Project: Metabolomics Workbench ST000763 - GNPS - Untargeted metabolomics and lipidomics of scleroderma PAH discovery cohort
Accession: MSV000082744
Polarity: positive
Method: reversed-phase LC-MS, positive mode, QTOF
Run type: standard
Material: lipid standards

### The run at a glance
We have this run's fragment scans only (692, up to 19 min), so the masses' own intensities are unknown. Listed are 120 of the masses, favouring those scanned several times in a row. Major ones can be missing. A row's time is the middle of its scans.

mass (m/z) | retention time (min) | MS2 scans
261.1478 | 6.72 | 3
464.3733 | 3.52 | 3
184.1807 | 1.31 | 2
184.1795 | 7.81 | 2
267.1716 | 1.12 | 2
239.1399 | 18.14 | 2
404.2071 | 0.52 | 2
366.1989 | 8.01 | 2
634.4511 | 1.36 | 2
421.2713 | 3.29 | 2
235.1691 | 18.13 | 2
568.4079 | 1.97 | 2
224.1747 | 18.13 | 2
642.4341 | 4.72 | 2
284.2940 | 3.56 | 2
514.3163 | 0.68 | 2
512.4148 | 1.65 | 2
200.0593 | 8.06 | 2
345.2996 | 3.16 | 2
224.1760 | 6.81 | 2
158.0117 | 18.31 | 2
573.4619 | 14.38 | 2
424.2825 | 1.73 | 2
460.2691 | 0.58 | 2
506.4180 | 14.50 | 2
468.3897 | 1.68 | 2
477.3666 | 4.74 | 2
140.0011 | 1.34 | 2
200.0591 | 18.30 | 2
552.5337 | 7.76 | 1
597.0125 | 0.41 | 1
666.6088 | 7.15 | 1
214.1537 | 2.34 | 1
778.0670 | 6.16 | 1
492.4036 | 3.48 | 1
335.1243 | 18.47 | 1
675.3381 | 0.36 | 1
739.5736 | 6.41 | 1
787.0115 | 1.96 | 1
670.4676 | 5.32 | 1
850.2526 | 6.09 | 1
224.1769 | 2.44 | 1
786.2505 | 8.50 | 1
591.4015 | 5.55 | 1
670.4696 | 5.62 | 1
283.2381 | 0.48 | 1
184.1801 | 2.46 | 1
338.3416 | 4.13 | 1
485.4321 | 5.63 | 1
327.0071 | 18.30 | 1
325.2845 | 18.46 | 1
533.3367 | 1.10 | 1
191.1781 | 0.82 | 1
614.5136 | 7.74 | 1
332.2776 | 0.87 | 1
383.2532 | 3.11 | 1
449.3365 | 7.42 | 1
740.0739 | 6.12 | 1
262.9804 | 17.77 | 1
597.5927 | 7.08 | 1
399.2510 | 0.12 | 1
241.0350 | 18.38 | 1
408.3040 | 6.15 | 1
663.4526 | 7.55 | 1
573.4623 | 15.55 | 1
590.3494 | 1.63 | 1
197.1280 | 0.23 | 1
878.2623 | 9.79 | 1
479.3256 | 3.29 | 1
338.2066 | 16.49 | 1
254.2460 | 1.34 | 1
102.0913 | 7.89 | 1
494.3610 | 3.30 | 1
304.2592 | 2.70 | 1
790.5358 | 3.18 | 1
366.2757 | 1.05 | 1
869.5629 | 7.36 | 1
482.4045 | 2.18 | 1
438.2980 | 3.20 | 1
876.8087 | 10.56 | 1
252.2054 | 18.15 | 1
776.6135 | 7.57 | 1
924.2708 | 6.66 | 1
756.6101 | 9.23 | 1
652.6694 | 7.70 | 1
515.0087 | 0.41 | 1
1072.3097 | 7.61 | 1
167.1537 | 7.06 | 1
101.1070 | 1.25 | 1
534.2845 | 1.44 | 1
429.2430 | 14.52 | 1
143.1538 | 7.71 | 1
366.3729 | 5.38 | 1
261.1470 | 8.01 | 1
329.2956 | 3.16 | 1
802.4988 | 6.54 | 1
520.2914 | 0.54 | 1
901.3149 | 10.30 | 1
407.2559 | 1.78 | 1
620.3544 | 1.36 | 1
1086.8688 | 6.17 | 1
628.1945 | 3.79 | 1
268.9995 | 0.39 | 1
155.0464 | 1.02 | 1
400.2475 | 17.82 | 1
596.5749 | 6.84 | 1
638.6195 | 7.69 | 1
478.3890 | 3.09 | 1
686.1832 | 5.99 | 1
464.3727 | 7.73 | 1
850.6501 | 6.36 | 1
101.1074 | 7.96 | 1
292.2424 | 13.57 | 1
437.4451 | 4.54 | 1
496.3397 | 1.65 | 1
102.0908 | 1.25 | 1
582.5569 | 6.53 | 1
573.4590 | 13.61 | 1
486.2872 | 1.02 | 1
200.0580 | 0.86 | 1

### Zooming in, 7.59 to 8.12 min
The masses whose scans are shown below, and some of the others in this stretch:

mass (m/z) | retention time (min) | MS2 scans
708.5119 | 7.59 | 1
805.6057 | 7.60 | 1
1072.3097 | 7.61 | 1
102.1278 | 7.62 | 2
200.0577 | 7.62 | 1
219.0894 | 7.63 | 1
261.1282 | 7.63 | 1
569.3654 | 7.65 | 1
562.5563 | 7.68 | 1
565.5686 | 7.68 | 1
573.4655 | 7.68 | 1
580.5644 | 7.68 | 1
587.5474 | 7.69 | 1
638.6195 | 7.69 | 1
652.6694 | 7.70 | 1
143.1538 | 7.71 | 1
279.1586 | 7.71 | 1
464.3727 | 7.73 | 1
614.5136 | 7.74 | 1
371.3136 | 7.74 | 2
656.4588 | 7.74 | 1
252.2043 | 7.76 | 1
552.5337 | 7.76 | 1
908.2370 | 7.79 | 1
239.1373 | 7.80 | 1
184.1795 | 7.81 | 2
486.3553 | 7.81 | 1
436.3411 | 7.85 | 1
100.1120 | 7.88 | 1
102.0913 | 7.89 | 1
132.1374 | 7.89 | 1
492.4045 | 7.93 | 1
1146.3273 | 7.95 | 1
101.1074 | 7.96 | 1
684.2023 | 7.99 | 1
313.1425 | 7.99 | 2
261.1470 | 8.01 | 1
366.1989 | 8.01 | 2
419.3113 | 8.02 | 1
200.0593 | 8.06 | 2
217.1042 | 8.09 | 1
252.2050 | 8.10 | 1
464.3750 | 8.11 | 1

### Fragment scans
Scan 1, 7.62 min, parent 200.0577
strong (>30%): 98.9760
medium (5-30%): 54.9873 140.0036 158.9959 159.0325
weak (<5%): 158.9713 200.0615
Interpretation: Reads as calcium adduct ion (CaC7H14NO3+).

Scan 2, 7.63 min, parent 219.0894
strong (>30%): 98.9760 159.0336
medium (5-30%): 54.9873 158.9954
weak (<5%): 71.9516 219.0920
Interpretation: Reads as metal adduct ion.

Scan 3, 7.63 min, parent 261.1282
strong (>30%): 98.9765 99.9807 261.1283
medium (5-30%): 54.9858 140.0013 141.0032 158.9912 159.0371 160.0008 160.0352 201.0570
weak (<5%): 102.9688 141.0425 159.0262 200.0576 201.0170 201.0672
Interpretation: Reads as calcium adduct ion (CaC10H25N2OS+).

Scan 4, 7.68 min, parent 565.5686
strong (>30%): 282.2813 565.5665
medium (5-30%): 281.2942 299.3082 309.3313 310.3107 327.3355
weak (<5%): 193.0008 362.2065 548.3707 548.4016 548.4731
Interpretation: [M+H]+ of C36H72N2O2; probably N-[2-(hexadecanoylamino)ethyl]octadecanamide, CCCCCCCCCCCCCCCCCC(=O)NCCNC(=O)CCCCCCCCCCCCCCC or a near isomer. Likely class: Fatty Acyls.
Assigned peaks: m/z 281.2942 C18H37N2+; m/z 282.2813 C18H36NO+; m/z 310.3107 C20H40NO+; m/z 327.3355 C20H43N2O+; m/z 565.5665 C36H73N2O2+ (precursor)

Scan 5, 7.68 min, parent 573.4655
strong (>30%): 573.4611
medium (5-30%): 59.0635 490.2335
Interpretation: The ion is C35H66KO3+. This ion alone may not settle the call.

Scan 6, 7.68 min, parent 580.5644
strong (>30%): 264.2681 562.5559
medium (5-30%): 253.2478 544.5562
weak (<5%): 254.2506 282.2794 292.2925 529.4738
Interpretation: ceramide; Cer 18:1;O2/19:0; C37H73NO3; [M+H]+.
Assigned peaks: m/z 264.2681 C18H34N+; m/z 282.2794 C18H36NO+; m/z 562.5559 C37H72NO2+ (H2O lost)

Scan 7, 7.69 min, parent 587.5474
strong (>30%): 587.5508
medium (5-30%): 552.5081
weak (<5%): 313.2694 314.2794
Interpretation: Elutes with scan 4, and the two masses fit one molecule, C36H72N2O2, as [M+H]+ there and [M+Na]+ here. From this scan alone: Best ion formula, uncertain: C35H72NO5+.

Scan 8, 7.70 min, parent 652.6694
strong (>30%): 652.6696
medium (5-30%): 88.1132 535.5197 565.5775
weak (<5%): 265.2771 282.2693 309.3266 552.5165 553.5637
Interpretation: Low-mass fragments fit 88.1132 C5H14N+. Tentative formulas, best first: C41H86N3O2+, score 0.12.

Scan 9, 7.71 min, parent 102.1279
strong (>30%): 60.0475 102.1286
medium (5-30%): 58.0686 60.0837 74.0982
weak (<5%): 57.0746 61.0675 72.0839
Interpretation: Best ion formula, uncertain: C6H16N+.

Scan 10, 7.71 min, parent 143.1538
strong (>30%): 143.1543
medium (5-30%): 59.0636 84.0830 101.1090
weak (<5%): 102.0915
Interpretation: Best ion formula, uncertain: C8H19N2+. The call may need more than this one scan.

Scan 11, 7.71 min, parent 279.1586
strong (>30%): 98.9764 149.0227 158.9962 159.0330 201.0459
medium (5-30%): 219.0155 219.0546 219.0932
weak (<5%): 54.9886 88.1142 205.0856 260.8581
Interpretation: Reads as calcium adduct ion (CaC10H27N2O4+).

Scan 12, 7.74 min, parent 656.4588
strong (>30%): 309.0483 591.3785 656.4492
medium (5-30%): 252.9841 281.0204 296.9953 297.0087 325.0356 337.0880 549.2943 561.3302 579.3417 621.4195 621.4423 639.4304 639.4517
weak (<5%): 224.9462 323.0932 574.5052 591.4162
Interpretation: Precursor loses NH3 to 639.4304, H2O + NH3 to 621.4195.

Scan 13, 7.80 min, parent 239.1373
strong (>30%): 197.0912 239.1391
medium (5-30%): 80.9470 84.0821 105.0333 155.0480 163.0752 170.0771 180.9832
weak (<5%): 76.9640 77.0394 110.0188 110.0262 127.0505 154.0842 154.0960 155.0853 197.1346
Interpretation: Precursor loses C3H6 to 197.0912. Tentative formulas, best first: C12H19N2O3+, score 0.12.

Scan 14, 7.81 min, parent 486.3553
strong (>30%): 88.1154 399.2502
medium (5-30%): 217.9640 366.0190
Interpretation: Best ion formula, uncertain: C28H49NNaO4+. This ion alone may not settle the call.

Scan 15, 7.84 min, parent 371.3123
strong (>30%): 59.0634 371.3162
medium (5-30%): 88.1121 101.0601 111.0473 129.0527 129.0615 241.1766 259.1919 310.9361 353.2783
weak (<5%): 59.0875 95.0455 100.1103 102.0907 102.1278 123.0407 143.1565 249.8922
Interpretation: Best ion formula, uncertain: C22H43O4+. A better scan would help confirm this.

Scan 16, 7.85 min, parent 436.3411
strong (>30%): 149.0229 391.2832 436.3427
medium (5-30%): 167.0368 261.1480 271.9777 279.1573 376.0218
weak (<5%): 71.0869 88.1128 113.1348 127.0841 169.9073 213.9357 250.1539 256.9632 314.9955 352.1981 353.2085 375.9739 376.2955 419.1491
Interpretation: The ion is C26H46NO4+. Likely class: Benzene and substituted derivatives. A better scan would help confirm this.
Assigned peaks: m/z 149.0229 C8H5O3+; m/z 279.1573 C16H23O4+; m/z 391.2832 C24H39O4+ (C2H7N lost); m/z 436.3427 C26H46NO4+ (precursor)

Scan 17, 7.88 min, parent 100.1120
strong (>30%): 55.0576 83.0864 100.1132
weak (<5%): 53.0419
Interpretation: The ion is C6H14N+.

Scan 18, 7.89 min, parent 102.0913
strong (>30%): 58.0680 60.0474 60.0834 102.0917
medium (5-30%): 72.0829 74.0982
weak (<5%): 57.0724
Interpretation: Best ion formula, uncertain: C5H12NO+.

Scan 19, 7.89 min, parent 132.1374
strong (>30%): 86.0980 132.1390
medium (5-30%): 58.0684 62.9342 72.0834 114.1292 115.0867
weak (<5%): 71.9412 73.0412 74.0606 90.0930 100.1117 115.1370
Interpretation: Best ion formula, uncertain: C7H18NO+. The call may need more than this one scan.

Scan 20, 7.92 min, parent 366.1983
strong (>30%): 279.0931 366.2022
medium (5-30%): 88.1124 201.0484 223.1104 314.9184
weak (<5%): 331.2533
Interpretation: Low-mass fragments fit 88.1124 C5H14N+. Tentative formulas, best first: C22H28N3S+, score 0.13.

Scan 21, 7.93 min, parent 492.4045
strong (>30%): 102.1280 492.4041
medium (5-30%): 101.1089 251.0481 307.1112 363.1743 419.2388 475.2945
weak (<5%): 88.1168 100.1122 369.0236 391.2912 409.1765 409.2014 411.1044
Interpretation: Low-mass fragments fit 102.1280 C6H16N+. Tentative formulas, best first: C30H54NO4+, score 0.18.

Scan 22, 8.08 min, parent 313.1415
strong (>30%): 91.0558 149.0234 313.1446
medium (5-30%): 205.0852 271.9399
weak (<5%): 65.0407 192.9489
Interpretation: [M+H]+ of C19H20O4; probably Benzyl butyl phthalate, CCCCOC(=O)c1ccccc1C(=O)OCc1ccccc1 or a near isomer. Likely class: Benzene and substituted derivatives. A better scan would help confirm this.
Assigned peaks: m/z 149.0234 C8H5O3+; m/z 205.0852 C12H13O3+; m/z 313.1446 C19H21O4+ (precursor)

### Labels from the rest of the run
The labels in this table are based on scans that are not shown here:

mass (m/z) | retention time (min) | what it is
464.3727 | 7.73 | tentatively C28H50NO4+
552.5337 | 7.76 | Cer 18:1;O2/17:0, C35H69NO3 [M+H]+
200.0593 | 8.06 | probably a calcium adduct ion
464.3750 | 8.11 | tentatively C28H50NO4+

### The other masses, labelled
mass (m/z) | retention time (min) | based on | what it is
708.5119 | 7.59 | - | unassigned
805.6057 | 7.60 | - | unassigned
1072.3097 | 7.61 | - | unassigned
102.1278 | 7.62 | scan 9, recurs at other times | tentatively C6H16N+ (perhaps background, or a peak's tail)
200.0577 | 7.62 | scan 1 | probably a calcium adduct ion
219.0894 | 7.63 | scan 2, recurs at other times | probably a metal adduct ion (perhaps background, or a peak's tail)
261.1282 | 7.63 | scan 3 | probably a calcium adduct ion
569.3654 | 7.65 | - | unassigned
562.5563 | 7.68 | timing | probably [M+H-H2O]+ of the molecule that gives 580.5644 (Cer 18:1;O2/19:0)
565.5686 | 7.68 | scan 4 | likely N-[2-(hexadecanoylamino)ethyl]octadecanamide or an isomer, C36H72N2O2 [M+H]+, usually a lab contaminant
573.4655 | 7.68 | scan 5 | probably C35H66KO3+
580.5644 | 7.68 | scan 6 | Cer 18:1;O2/19:0, C37H73NO3 [M+H]+
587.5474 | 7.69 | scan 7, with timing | probably [M+Na]+ of the molecule that gives 565.5686 (likely N-[2-(hexadecanoylamino)ethyl]octadecanamide or an isomer), usually a lab contaminant
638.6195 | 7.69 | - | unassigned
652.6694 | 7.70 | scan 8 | unassigned
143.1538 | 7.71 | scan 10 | tentatively C8H19N2+
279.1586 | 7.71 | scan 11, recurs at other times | probably a calcium adduct ion (perhaps background, or a peak's tail)
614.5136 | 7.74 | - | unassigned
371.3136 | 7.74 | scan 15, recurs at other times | tentatively C22H43O4+ (perhaps background, or a peak's tail)
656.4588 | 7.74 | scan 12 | unassigned
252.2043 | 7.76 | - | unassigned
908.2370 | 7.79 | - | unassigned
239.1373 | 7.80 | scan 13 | unassigned
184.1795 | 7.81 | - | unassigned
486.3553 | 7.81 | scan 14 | tentatively C28H49NNaO4+
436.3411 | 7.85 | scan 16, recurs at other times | probably C26H46NO4+ (perhaps background, or a peak's tail)
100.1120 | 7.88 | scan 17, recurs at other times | probably C6H14N+ (perhaps background, or a peak's tail)
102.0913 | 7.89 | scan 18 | tentatively C5H12NO+
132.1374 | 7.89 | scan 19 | tentatively C7H18NO+
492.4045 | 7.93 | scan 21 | unassigned
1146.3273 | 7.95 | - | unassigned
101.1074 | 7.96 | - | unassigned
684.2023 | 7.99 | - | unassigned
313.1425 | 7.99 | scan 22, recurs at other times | likely Benzyl butyl phthalate or an isomer, C19H20O4 [M+H]+, usually a lab contaminant (perhaps background, or a peak's tail)
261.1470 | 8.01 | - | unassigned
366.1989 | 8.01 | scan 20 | unassigned
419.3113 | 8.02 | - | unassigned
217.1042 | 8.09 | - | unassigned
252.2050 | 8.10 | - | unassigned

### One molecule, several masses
- At 7.68 min, 2 masses probably come from one molecule, likely N-[2-(hexadecanoylamino)ethyl]octadecanamide or an isomer (C36H72N2O2), usually a lab contaminant: 565.5686 [M+H]+ and 587.5474 [M+Na]+.
- At 7.68 min, 2 masses probably come from one molecule, Cer 18:1;O2/19:0 (C37H73NO3): 580.5644 [M+H]+ and 562.5563 [M+H-H2O]+.